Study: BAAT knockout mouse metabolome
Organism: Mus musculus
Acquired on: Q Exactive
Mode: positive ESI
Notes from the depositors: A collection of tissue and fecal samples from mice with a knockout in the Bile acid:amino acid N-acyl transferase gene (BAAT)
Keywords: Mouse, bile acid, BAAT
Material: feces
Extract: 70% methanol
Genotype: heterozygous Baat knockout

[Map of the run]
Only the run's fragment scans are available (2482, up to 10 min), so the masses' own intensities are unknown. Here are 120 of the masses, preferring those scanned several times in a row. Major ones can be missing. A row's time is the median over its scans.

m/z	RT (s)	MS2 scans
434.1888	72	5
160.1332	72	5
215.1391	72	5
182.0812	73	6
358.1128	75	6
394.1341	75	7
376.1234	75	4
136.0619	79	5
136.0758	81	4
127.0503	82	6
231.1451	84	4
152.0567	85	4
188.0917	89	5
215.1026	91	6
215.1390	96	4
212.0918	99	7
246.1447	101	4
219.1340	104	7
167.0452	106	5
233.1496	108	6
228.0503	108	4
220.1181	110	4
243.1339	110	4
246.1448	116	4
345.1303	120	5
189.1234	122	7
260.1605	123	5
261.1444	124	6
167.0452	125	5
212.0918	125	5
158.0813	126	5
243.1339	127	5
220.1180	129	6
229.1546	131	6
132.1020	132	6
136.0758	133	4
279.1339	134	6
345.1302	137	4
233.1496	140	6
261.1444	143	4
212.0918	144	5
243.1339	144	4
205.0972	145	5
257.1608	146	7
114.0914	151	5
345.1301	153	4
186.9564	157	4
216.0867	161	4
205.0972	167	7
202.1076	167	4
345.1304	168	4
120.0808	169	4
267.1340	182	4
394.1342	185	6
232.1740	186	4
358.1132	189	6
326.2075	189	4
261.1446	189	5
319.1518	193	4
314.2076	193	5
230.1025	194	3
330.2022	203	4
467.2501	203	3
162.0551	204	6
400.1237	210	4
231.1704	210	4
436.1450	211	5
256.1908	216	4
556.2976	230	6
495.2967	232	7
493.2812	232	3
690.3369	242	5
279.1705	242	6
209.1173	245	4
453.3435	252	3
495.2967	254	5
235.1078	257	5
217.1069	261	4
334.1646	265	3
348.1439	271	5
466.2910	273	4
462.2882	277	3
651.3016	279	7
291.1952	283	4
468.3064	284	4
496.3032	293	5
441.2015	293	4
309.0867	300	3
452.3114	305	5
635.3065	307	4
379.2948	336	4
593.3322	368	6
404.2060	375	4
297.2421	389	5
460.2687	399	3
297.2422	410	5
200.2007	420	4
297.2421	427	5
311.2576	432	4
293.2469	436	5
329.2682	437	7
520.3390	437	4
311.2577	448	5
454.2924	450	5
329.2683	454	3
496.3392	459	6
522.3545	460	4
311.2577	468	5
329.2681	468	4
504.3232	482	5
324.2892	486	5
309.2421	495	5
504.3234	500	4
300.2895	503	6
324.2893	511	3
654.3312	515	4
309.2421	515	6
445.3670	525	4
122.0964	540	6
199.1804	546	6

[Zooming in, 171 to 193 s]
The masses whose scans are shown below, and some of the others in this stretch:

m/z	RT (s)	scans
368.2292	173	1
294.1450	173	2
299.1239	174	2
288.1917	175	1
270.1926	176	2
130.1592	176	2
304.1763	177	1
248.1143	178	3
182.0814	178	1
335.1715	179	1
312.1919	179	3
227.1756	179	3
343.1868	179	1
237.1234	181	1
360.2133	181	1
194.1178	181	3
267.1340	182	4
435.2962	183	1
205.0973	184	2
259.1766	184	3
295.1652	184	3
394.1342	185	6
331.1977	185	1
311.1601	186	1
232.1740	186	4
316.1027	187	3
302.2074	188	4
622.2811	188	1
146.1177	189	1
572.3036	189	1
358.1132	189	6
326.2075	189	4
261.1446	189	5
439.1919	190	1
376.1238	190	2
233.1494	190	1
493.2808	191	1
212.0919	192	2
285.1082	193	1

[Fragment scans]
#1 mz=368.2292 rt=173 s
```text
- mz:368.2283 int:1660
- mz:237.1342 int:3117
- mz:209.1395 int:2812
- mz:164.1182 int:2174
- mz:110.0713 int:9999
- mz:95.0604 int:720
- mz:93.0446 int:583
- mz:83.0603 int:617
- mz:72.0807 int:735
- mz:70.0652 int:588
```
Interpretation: C17H30N5O4+; most likely C17H29N5O4 as [M+H]+. No structure assigned.
Possible structures for C17H29N5O4 [M+H]+ (probability):
- CC(C)CC(NC(=O)C(NC(=O)C(N)Cc1cnc[nH]1)C(C)C)C(=O)O: 0.12
- CCC(C)C(NC(=O)C(NC(=O)C(N)Cc1cnc[nH]1)C(C)C)C(=O)O: 0.09
- something else: 0.79
Fragment ions:
- m/z 70.0652 C4H8N+
- m/z 72.0807 C4H10N+
- m/z 83.0603 C4H7N2+
- m/z 93.0446 C5H5N2+
- m/z 95.0604 C5H7N2+
- m/z 110.0713 C5H8N3+
- m/z 164.1182 C9H14N3+
- m/z 209.1395 C10H17N4O+
- m/z 237.1342 C11H17N4O2+
- m/z 368.2283 precursor

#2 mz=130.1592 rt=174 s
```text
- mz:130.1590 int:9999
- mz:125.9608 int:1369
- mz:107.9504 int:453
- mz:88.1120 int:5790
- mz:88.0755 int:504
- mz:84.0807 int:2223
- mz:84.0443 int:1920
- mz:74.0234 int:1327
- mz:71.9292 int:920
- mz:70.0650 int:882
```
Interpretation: Tentative composition C8H20N+.

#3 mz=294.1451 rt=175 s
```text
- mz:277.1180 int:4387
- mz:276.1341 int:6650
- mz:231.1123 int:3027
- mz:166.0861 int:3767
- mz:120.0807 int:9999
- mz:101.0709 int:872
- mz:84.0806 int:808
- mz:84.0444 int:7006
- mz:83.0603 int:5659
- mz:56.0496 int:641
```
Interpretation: Tentatively Gln-Phe, NC(=O)CCC(N)C(=O)NC(Cc1ccccc1)C(=O)O or a related isomer (C14H19N3O4, [M+H]+). Class: Carboxylic acids and derivatives.
Fragment ions:
- m/z 56.0496 C3H6N+
- m/z 83.0603 C4H7N2+
- m/z 84.0444 C4H6NO+
- m/z 84.0806 C5H10N+
- m/z 101.0709 C4H9N2O+
- m/z 120.0807 C8H10N+
- m/z 166.0861 C9H12NO2+
- m/z 231.1123 C13H15N2O2+ (CH5NO2 lost)
- m/z 276.1341 C14H18N3O3+ (H2O lost)
- m/z 277.1180 C14H17N2O4+ (NH3 lost)

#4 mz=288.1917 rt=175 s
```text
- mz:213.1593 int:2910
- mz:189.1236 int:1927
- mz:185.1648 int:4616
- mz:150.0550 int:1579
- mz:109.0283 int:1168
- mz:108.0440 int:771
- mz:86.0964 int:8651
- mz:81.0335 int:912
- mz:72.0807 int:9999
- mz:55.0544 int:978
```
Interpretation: Tentatively Ile-Val-Gly, CCC(C)C(N)C(=O)NC(C(=O)NCC(=O)O)C(C)C or a related isomer (C13H25N3O4, [M+H]+). Class: Polypeptides.
Possible structures for C13H25N3O4 [M+H]+ (probability):
- Ile-Val-Gly, CCC(C)C(N)C(=O)NC(C(=O)NCC(=O)O)C(C)C: 0.43
- Val-Ile-Gly, CCC(C)C(NC(=O)C(N)C(C)C)C(=O)NCC(=O)O: 0.04
- something else: 0.53
Fragment ions:
- m/z 55.0544 C4H7+
- m/z 72.0807 C4H10N+
- m/z 81.0335 C5H5O+
- m/z 86.0964 C5H12N+
- m/z 108.0440 C6H6NO+
- m/z 109.0283 C6H5O2+
- m/z 150.0550 C8H8NO2+
- m/z 185.1648 C10H21N2O+
- m/z 189.1236 C8H17N2O3+ (C5H9NO lost)
- m/z 213.1593 C11H21N2O2+ (C2H5NO2 lost)

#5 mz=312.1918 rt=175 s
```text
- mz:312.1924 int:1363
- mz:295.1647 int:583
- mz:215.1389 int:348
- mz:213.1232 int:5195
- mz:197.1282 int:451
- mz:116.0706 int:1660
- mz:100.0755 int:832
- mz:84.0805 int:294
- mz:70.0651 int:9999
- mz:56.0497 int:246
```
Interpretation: C15H26N3O4+; most likely C15H25N3O4 as [M+H]+. No structure assigned. Class: Carboxylic acids and derivatives.
Possible structures for C15H25N3O4 [M+H]+ (probability):
- NCCCCC(=O)N1CCCC1C(=O)N1CCCC1C(=O)O (in silico): 0.16
- Val-pro-pro, CC(C)C(N)C(=O)N1CCCC1C(=O)N1CCCC1C(=O)O: 0.08
- something else: 0.76
Fragment ions:
- m/z 70.0651 C4H8N+
- m/z 100.0755 C5H10NO+
- m/z 116.0706 C5H10NO2+
- m/z 197.1282 C10H17N2O2+
- m/z 213.1232 C10H17N2O3+ (C5H9NO lost)
- m/z 295.1647 C15H23N2O4+ (NH3 lost)
- m/z 312.1924 precursor

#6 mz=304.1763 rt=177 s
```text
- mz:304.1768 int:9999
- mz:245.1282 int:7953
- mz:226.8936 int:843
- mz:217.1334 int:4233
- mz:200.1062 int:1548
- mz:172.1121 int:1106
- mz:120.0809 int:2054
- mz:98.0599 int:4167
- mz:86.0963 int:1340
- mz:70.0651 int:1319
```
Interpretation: Likely N=C(N)NCCCC1NC(=O)C(Cc2ccccc2)NC1=O or a close isomer (C15H21N5O2, [M+H]+). Class: Carboxylic acids and derivatives.
Fragment ions:
- m/z 70.0651 C4H8N+
- m/z 86.0963 C5H12N+
- m/z 98.0599 C5H8NO+
- m/z 120.0809 C8H10N+
- m/z 172.1121 C12H14N+
- m/z 200.1062 C13H14NO+
- m/z 217.1334 C13H17N2O+ (C2H5N3O lost)
- m/z 245.1282 C14H17N2O2+ (CH5N3 lost)
- m/z 304.1768 precursor

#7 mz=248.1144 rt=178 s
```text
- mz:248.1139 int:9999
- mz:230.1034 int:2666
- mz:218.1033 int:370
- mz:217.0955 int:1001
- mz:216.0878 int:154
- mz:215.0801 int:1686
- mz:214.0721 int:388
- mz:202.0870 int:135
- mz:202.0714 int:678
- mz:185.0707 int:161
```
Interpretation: C11H14N5O2+; most likely C11H13N5O2 as [M+H]+. No structure assigned.
Possible structures for C11H13N5O2 [M+H]+ (probability):
- CC(CO)c1cn2c3nc[nH]c3c(=O)n(C)c2n1 (in silico): 0.17
- something else: 0.83
Fragment ions:
- m/z 202.0714 C9H8N5O+ (C2H6O lost)
- m/z 214.0721 C10H8N5O+
- m/z 215.0801 C10H9N5O+•
- m/z 216.0878 C10H10N5O+ (CH4O lost)
- m/z 217.0955 C10H11N5O+•
- m/z 218.1033 C10H12N5O+ (CH2O lost)
- m/z 230.1034 C11H12N5O+ (H2O lost)
- m/z 248.1139 precursor

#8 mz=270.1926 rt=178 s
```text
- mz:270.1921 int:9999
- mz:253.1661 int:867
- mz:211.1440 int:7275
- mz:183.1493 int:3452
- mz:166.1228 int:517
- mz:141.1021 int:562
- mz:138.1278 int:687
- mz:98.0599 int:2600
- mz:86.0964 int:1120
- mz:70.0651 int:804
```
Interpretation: C12H24N5O2+; most likely C12H23N5O2 as [M+H]+. No structure assigned. Class: Carboxylic acids and derivatives.
Possible structures for C12H23N5O2 [M+H]+ (probability):
- cyclo(L-Leu-Arg), CC(C)CC1NC(=O)C(CCCNC(=N)N)NC1=O: 0.44
- CCC(C)C1NC(=O)C(CCCNC(=N)N)NC1=O (in silico): 0.07
- something else: 0.49
Fragment ions:
- m/z 70.0651 C4H8N+
- m/z 86.0964 C5H12N+
- m/z 98.0599 C5H8NO+
- m/z 138.1278 C9H16N+
- m/z 141.1021 C7H13N2O+
- m/z 166.1228 C10H16NO+
- m/z 183.1493 C10H19N2O+ (C2H5N3O lost)
- m/z 211.1440 C11H19N2O2+ (CH5N3 lost)
- m/z 253.1661 C12H21N4O2+ (NH3 lost)
- m/z 270.1921 precursor

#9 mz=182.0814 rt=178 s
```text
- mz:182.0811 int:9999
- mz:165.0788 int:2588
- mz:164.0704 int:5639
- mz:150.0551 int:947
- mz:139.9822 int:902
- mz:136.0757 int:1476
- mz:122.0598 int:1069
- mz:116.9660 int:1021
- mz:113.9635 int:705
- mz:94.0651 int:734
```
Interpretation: The ion is C9H12NO3+.
Fragment ions:
- m/z 94.0651 C6H8N+ (C3H4O3 lost)
- m/z 122.0598 C7H8NO+ (C2H4O2 lost)
- m/z 136.0757 C8H10NO+ (CH2O2 lost)
- m/z 150.0551 C8H8NO2+ (CH4O lost)
- m/z 164.0704 C9H10NO2+ (H2O lost)
- m/z 165.0788 C9H11NO2+•
- m/z 182.0811 precursor

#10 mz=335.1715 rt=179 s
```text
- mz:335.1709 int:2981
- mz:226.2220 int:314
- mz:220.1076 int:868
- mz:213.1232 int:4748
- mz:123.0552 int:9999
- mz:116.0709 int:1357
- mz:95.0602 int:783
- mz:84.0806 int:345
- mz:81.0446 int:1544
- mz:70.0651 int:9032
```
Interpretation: C16H23N4O4+; most likely C16H22N4O4 as [M+H]+. No structure assigned. Class: Carboxylic acids and derivatives.
Possible structures for C16H22N4O4 [M+H]+ (probability):
- O=C(O)C1CCCN1C(=O)C1CCCN1C(=O)CCc1cnc[nH]1 (in silico): 0.22
- something else: 0.78
Fragment ions:
- m/z 70.0651 C4H8N+
- m/z 81.0446 C4H5N2+
- m/z 95.0602 C5H7N2+
- m/z 116.0709 C5H10NO2+
- m/z 123.0552 C6H7N2O+
- m/z 213.1232 C10H17N2O3+
- m/z 220.1076 C11H14N3O2+
- m/z 335.1709 precursor

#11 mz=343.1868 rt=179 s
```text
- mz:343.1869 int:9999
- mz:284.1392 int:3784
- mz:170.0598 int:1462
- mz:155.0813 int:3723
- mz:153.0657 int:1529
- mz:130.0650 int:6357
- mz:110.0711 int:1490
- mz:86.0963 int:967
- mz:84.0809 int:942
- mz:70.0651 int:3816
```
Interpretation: Tentatively NC(N)=NCCCC1NC(=O)C(Cc2c[nH]c3ccccc23)NC1=O or a related isomer (C17H22N6O2, [M+H]+). Class: Indoles and derivatives.
Fragment ions:
- m/z 70.0651 C4H8N+
- m/z 84.0809 C5H10N+
- m/z 86.0963 C5H12N+
- m/z 110.0711 C5H8N3+
- m/z 130.0650 C9H8N+
- m/z 153.0657 C7H9N2O2+
- m/z 155.0813 C7H11N2O2+
- m/z 170.0598 C11H8NO+
- m/z 284.1392 C16H18N3O2+ (CH5N3 lost)
- m/z 343.1869 precursor

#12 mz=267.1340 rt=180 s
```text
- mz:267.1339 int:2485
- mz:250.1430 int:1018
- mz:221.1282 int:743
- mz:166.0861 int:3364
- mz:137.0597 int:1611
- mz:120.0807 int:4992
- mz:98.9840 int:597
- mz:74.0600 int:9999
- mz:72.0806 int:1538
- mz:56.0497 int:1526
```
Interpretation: Neutral formula C13H18N2O4 ([M+H]+); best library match H-Thr-Phe-OH, SMILES CC(O)C(N)C(=O)NC(Cc1ccccc1)C(=O)O. (Carboxylic acids and derivatives).
Fragment ions:
- m/z 56.0497 C3H6N+
- m/z 72.0806 C4H10N+
- m/z 74.0600 C3H8NO+
- m/z 120.0807 C8H10N+ phenylalanine immonium
- m/z 137.0597 C8H9O2+
- m/z 166.0861 C9H12NO2+ (*NC(Cc1ccccc1)C(=O)O)
- m/z 221.1282 C12H17N2O2+ (CH2O2 lost)
- m/z 267.1339 precursor

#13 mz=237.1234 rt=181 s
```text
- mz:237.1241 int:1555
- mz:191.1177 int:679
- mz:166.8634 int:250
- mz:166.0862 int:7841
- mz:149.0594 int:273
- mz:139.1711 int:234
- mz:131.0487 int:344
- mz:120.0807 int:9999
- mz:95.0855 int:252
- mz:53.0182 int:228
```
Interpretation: C12H17N2O3+; most likely C12H16N2O3 as [M+H]+. No structure assigned. Class: Carboxylic acids and derivatives.
Possible structures for C12H16N2O3 [M+H]+ (probability):
- Ala-phe, CC(N)C(=O)NC(Cc1ccccc1)C(=O)O: 0.31
- something else: 0.69
Fragment ions:
- m/z 120.0807 C8H10N+
- m/z 166.0862 C9H12NO2+ (C3H5NO lost)
- m/z 191.1177 C11H15N2O+ (CH2O2 lost)
- m/z 237.1241 precursor

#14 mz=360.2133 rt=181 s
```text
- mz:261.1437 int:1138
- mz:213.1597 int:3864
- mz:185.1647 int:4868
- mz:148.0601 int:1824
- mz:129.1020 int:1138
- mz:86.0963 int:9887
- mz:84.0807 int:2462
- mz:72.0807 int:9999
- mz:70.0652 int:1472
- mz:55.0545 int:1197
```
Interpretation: C16H30N3O6+; most likely C16H29N3O6 as [M+H]+. No structure assigned. Class: Polypeptides.
Possible structures for C16H29N3O6 [M+H]+ (probability):
- Ile-Val-Glu, CCC(C)C(N)C(=O)NC(C(=O)NC(CCC(=O)O)C(=O)O)C(C)C: 0.48
- Leu-Val-Glu, CC(C)CC(N)C(=O)NC(C(=O)NC(CCC(=O)O)C(=O)O)C(C)C: 0.06
- Val-Ile-Glu, CCC(C)C(NC(=O)C(N)C(C)C)C(=O)NC(CCC(=O)O)C(=O)O: 0.04
- something else: 0.42
Fragment ions:
- m/z 55.0545 C4H7+
- m/z 70.0652 C4H8N+
- m/z 72.0807 C4H10N+
- m/z 84.0807 C5H10N+
- m/z 86.0963 C5H12N+
- m/z 129.1020 C6H13N2O+
- m/z 148.0601 C5H10NO4+
- m/z 185.1647 C10H21N2O+
- m/z 213.1597 C11H21N2O2+
- m/z 261.1437 C11H21N2O5+ (C5H9NO lost)

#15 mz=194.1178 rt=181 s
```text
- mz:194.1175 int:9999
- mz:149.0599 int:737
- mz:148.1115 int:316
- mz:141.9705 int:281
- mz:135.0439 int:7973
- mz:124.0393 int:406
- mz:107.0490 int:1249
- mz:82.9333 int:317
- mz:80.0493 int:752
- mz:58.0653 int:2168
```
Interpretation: Tentatively (4-carboxyphenyl)methyl-trimethylazanium, C[N+](C)(C)Cc1ccc(C(=O)O)cc1 (C11H16NO2, [M]+).
Possible structures for C11H16NO2 [M]+ (probability):
- (4-carboxyphenyl)methyl-trimethylazanium, C[N+](C)(C)Cc1ccc(C(=O)O)cc1: 0.56
- (3-carboxyphenyl)methyl-trimethylazanium, C[N+](C)(C)Cc1cccc(C(=O)O)c1: 0.06
- something else: 0.38
Fragment ions:
- m/z 58.0653 C3H8N+
- m/z 80.0493 C5H6N+
- m/z 107.0490 C7H7O+ (C4H9NO lost)
- m/z 124.0393 C6H6NO2+ (C5H10 lost)
- m/z 135.0439 C8H7O2+ (C3H9N lost)
- m/z 149.0599 C9H9O2+ (C2H7N lost)
- m/z 194.1175 precursor

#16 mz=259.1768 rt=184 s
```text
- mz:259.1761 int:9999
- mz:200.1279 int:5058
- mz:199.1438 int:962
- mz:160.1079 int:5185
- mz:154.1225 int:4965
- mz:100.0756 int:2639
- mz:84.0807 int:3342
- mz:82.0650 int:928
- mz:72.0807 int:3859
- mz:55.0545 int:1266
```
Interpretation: C11H23N4O3+; most likely C11H22N4O3 as [M+H]+. No structure assigned. Class: Carboxylic acids and derivatives.
Possible structures for C11H22N4O3 [M+H]+ (probability):
- CC(C)C(NC(=O)CCCCNC(=N)N)C(=O)O (in silico): 0.18
- 5-[5-(diaminomethylideneamino)pentanoylamino]pentanoic acid, NC(N)=NCCCCC(=O)NCCCCC(=O)O: 0.04
- something else: 0.78
Fragment ions:
- m/z 55.0545 C4H7+
- m/z 72.0807 C4H10N+
- m/z 82.0650 C5H8N+
- m/z 84.0807 C5H10N+
- m/z 100.0756 C5H10NO+
- m/z 154.1225 C9H16NO+
- m/z 160.1079 C6H14N3O2+ (C5H9NO lost)
- m/z 199.1438 C10H19N2O2+ (CH4N2O lost)
- m/z 200.1279 C10H18NO3+ (CH5N3 lost)
- m/z 259.1761 precursor

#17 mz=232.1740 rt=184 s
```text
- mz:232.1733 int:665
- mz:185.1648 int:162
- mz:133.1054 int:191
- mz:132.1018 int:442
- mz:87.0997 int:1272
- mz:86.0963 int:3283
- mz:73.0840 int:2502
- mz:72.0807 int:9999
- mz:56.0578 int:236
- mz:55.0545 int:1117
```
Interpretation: C11H23N2O3+; most likely C11H22N2O3 as [M+H]+. No structure assigned. Class: Carboxylic acids and derivatives. What was isolated is the M+1 isotope of that ion.

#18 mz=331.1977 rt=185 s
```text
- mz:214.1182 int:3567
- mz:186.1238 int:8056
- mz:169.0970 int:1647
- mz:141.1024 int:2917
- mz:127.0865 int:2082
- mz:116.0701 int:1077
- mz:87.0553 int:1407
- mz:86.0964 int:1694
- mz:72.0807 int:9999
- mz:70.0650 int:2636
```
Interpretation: Tentatively Asn-Val-Val, CC(C)C(NC(=O)C(NC(=O)C(N)CC(N)=O)C(C)C)C(=O)O or a related isomer (C14H26N4O5, [M+H]+).
Possible structures for C14H26N4O5 [M+H]+ (probability):
- Asn-Val-Val, CC(C)C(NC(=O)C(NC(=O)C(N)CC(N)=O)C(C)C)C(=O)O: 0.35
- Gln-Ala-Leu, CC(C)CC(NC(=O)C(C)NC(=O)C(N)CCC(N)=O)C(=O)O: 0.04
- something else: 0.61
Fragment ions:
- m/z 70.0650 C4H8N+
- m/z 72.0807 C4H10N+
- m/z 86.0964 C5H12N+
- m/z 87.0553 C3H7N2O+
- m/z 116.0701 C5H10NO2+
- m/z 127.0865 C6H11N2O+
- m/z 141.1024 C7H13N2O+
- m/z 169.0970 C8H13N2O2+
- m/z 186.1238 C8H16N3O2+
- m/z 214.1182 C9H16N3O3+

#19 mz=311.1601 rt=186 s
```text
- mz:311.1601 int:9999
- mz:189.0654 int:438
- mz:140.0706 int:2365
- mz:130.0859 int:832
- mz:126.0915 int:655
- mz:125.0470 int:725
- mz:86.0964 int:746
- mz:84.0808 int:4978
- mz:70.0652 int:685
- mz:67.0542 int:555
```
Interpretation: C15H23N2O5+; most likely C15H22N2O5 as [M+H]+. No structure assigned. Class: Carboxylic acids and derivatives.
Fragment ions:
- m/z 67.0542 C5H7+
- m/z 70.0652 C4H8N+
- m/z 84.0808 C5H10N+
- m/z 86.0964 C5H12N+
- m/z 125.0470 C6H7NO2+•
- m/z 126.0915 C7H12NO+
- m/z 130.0859 C6H12NO2+
- m/z 140.0706 C7H10NO2+
- m/z 311.1601 precursor

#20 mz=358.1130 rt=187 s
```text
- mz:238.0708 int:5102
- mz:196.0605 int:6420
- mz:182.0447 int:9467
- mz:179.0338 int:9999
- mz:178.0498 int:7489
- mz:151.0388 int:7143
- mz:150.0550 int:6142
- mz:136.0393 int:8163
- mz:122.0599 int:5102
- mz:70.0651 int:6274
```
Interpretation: The ion is C15H20NO9+. Class: Carboxylic acids and derivatives.
Fragment ions:
- m/z 70.0651 C4H8N+
- m/z 122.0599 C7H8NO+
- m/z 136.0393 C7H6NO2+
- m/z 150.0550 C8H8NO2+
- m/z 151.0388 C8H7O3+
- m/z 178.0498 C9H8NO3+
- m/z 179.0338 C9H7O4+
- m/z 182.0447 C8H8NO4+
- m/z 196.0605 C9H10NO4+
- m/z 238.0708 C11H12NO5+

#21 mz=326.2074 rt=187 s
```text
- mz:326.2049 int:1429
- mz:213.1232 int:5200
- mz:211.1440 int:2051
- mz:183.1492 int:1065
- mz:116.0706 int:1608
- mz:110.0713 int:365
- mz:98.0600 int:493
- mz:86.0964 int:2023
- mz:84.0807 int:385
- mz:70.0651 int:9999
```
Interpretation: Tentatively Ile-Pro-Pro, CCC(C)C(N)C(=O)N1CCCC1C(=O)N1CCCC1C(=O)O or a related isomer (C16H27N3O4, [M+H]+). Class: Polypeptides.
Fragment ions:
- m/z 70.0651 C4H8N+
- m/z 86.0964 C5H12N+
- m/z 98.0600 C5H8NO+
- m/z 116.0706 C5H10NO2+
- m/z 183.1492 C10H19N2O+
- m/z 211.1440 C11H19N2O2+
- m/z 213.1232 C10H17N2O3+
- m/z 326.2049 precursor

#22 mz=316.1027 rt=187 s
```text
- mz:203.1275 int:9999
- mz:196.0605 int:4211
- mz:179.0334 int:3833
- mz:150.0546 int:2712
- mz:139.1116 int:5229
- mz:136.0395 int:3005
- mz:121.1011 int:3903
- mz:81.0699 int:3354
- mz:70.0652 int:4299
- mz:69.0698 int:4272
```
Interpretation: The ion is C13H18NO8+. Possibly formed in the source.
Fragment ions:
- m/z 69.0698 C5H9+
- m/z 70.0652 C4H8N+
- m/z 81.0699 C6H9+
- m/z 121.1011 C9H13+
- m/z 136.0395 C7H6NO2+
- m/z 139.1116 C9H15O+
- m/z 150.0546 C8H8NO2+
- m/z 179.0334 C9H7O4+
- m/z 196.0605 C9H10NO4+

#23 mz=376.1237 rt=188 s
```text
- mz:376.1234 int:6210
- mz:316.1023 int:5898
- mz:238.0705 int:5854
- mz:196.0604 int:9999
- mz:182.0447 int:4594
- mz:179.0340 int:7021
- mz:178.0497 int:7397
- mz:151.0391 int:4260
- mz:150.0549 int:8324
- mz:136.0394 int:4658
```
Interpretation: The ion is C15H22NO10+.
Fragment ions:
- m/z 136.0394 C7H6NO2+
- m/z 150.0549 C8H8NO2+
- m/z 151.0391 C8H7O3+
- m/z 178.0497 C9H8NO3+
- m/z 179.0340 C9H7O4+
- m/z 182.0447 C8H8NO4+
- m/z 196.0604 C9H10NO4+
- m/z 238.0705 C11H12NO5+
- m/z 316.1023 C13H18NO8+ (C2H4O2 lost)
- m/z 376.1234 precursor

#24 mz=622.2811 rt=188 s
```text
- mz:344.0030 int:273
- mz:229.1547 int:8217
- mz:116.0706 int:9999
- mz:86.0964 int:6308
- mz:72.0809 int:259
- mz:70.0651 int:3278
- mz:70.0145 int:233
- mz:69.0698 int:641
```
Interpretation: Tentative composition C25H41N7NaO10+. This ion alone may not settle the call.
Fragment ions:
- m/z 69.0698 C5H9+
- m/z 70.0651 C4H8N+
- m/z 86.0964 C5H12N+
- m/z 116.0706 C5H10NO2+
- m/z 229.1547 C11H21N2O3+

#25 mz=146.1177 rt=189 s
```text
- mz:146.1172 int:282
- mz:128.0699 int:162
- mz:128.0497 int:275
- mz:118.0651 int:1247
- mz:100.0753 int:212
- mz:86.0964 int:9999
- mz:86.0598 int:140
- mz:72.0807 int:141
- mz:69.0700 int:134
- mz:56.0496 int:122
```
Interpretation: The ion is C7H16NO2+. Class: Carboxylic acids and derivatives.
Fragment ions:
- m/z 86.0964 C5H12N+ (C2H4O2 lost)
- m/z 146.1172 precursor

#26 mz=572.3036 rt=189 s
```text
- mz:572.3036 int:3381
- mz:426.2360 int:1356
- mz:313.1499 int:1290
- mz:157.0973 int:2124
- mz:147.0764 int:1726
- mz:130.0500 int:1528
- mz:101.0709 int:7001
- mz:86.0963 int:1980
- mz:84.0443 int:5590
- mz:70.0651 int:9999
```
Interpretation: C24H42N7O9+; most likely C24H41N7O9 as [M+H]+. No structure assigned. Class: Polypeptides.
Fragment ions:
- m/z 70.0651 C4H8N+
- m/z 84.0443 C4H6NO+
- m/z 86.0963 C5H12N+
- m/z 101.0709 C4H9N2O+
- m/z 130.0500 C5H8NO3+
- m/z 147.0764 C5H11N2O3+
- m/z 157.0973 C7H13N2O2+
- m/z 572.3036 precursor

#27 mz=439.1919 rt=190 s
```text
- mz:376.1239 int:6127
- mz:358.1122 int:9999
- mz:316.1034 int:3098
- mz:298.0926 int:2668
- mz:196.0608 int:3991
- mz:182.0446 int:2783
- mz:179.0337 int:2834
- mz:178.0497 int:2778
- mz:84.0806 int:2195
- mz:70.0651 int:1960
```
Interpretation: C17H31N2O11+; most likely C17H27NO11 as [M+NH4]+. No structure assigned.
Fragment ions:
- m/z 70.0651 C4H8N+
- m/z 84.0806 C5H10N+
- m/z 178.0497 C9H8NO3+
- m/z 179.0337 C9H7O4+
- m/z 182.0446 C8H8NO4+
- m/z 196.0608 C9H10NO4+
- m/z 358.1122 C15H20NO9+
- m/z 376.1239 C15H22NO10+

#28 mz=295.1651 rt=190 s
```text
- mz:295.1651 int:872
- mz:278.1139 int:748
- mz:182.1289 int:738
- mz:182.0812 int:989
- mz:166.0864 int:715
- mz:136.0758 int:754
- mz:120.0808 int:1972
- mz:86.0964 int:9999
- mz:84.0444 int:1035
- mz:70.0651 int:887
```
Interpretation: Tentatively H-Leu-Tyr-OH, CC(C)CC(N)C(=O)NC(Cc1ccc(O)cc1)C(=O)O or a related isomer (C15H22N2O4, [M+H]+). Class: Carboxylic acids and derivatives.
Fragment ions:
- m/z 70.0651 C4H8N+
- m/z 84.0444 C4H6NO+
- m/z 86.0964 C5H12N+
- m/z 120.0808 C8H10N+
- m/z 136.0758 C8H10NO+
- m/z 166.0864 C9H12NO2+
- m/z 182.0812 C9H12NO3+
- m/z 295.1651 precursor

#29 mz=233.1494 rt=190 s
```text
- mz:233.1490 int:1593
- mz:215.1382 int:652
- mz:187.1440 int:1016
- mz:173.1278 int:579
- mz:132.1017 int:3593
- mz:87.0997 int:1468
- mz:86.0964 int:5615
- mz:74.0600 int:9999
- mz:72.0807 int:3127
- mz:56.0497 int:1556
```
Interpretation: C10H21N2O4+; most likely C10H20N2O4 as [M+H]+. No structure assigned. Class: Carboxylic acids and derivatives.
Fragment ions:
- m/z 56.0497 C3H6N+
- m/z 72.0807 C4H10N+
- m/z 74.0600 C3H8NO+
- m/z 86.0964 C5H12N+
- m/z 132.1017 C6H14NO2+
- m/z 173.1278 C8H17N2O2+ (C2H4O2 lost)
- m/z 187.1440 C9H19N2O2+ (CH2O2 lost)
- m/z 215.1382 C10H19N2O3+ (H2O lost)
- m/z 233.1490 precursor

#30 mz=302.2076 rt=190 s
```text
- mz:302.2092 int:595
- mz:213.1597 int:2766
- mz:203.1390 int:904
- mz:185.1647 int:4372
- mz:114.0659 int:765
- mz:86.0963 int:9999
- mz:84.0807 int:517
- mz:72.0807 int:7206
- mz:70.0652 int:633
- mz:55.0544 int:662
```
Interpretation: Tentatively Ile-Val-Ala, CCC(C)C(N)C(=O)NC(C(=O)NC(C)C(=O)O)C(C)C or a related isomer (C14H27N3O4, [M+H]+). Class: Polypeptides.
Possible structures for C14H27N3O4 [M+H]+ (probability):
- Ile-Val-Ala, CCC(C)C(N)C(=O)NC(C(=O)NC(C)C(=O)O)C(C)C: 0.24
- Val-Ile-Ala, CCC(C)C(NC(=O)C(N)C(C)C)C(=O)NC(C)C(=O)O: 0.04
- Leu-Val-Ala, CC(C)CC(N)C(=O)NC(C(=O)NC(C)C(=O)O)C(C)C: 0.03
- something else: 0.69
Fragment ions:
- m/z 55.0544 C4H7+
- m/z 70.0652 C4H8N+
- m/z 72.0807 C4H10N+
- m/z 84.0807 C5H10N+
- m/z 86.0963 C5H12N+
- m/z 114.0659 C4H8N3O+
- m/z 185.1647 C10H21N2O+
- m/z 203.1390 C9H19N2O3+ (C5H9NO lost)
- m/z 213.1597 C11H21N2O2+ (C3H7NO2 lost)
- m/z 302.2092 precursor

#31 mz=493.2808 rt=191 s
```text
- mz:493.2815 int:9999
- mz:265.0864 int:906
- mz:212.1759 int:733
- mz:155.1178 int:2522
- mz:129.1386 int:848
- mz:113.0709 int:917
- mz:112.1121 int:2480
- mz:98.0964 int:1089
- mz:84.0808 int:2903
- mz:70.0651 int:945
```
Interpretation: Tentatively O=C1CC2NCCCNCCCCN(CCCN1)C(=O)C1c3c(cccc32)OC1c1ccc(O)cc1 or a related isomer (C28H36N4O4, [M+H]+).
Fragment ions:
- m/z 70.0651 C4H8N+
- m/z 84.0808 C5H10N+
- m/z 98.0964 C6H12N+
- m/z 112.1121 C7H14N+
- m/z 113.0709 C5H9N2O+
- m/z 129.1386 C7H17N2+
- m/z 155.1178 C8H15N2O+
- m/z 212.1759 C11H22N3O+
- m/z 265.0864 C17H13O3+
- m/z 493.2815 precursor

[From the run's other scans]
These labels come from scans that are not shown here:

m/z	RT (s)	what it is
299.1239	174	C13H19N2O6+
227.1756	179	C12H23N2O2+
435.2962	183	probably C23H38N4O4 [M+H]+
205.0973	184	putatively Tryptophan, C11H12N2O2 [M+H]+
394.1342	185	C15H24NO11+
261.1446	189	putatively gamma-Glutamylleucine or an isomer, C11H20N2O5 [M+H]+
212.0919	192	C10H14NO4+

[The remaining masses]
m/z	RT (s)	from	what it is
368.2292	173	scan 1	probably C17H29N5O4 [M+H]+
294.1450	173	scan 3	tentatively Gln-Phe or an isomer, C14H19N3O4 [M+H]+
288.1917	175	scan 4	tentatively Ile-Val-Gly or an isomer, C13H25N3O4 [M+H]+
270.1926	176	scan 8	probably C12H23N5O2 [M+H]+
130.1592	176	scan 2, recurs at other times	tentatively C8H20N+ (perhaps background, or a peak's tail)
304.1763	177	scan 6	likely N=C(N)NCCCC1NC(=O)C(Cc2ccccc2)NC1=O or an isomer, C15H21N5O2 [M+H]+
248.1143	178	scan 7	probably C11H13N5O2 [M+H]+
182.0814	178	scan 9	C9H12NO3+
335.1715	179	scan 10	probably C16H22N4O4 [M+H]+
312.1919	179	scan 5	probably C15H25N3O4 [M+H]+
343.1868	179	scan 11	tentatively NC(N)=NCCCC1NC(=O)C(Cc2c[nH]c3ccccc23)NC1=O or an isomer, C17H22N6O2 [M+H]+
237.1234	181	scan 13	probably C12H16N2O3 [M+H]+
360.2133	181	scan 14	probably C16H29N3O6 [M+H]+
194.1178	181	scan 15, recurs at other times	tentatively (4-carboxyphenyl)methyl-trimethylazanium, C11H16NO2 [M]+, usually a lab contaminant (perhaps background, or a peak's tail)
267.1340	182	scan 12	putatively H-Thr-Phe-OH, C13H18N2O4 [M+H]+
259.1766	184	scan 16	probably C11H22N4O3 [M+H]+
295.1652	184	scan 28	tentatively H-Leu-Tyr-OH or an isomer, C15H22N2O4 [M+H]+
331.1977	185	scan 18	tentatively Asn-Val-Val or an isomer, C14H26N4O5 [M+H]+
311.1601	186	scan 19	probably C15H22N2O5 [M+H]+
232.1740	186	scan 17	perhaps an isotope peak of C11H23N2O3+
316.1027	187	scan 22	probably C13H18NO8+
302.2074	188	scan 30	tentatively Ile-Val-Ala or an isomer, C14H27N3O4 [M+H]+
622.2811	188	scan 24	tentatively C25H41N7NaO10+
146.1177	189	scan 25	C7H16NO2+
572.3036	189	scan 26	probably C24H41N7O9 [M+H]+
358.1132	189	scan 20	C15H20NO9+
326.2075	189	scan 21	tentatively Ile-Pro-Pro or an isomer, C16H27N3O4 [M+H]+
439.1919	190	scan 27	probably C17H27NO11 [M+NH4]+
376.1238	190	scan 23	C15H22NO10+
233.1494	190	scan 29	probably C10H20N2O4 [M+H]+
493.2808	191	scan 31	tentatively O=C1CC2NCCCNCCCCN(CCCN1)C(=O)C1c3c(cccc32)OC1c1ccc(O)cc1 or an isomer, C28H36N4O4 [M+H]+
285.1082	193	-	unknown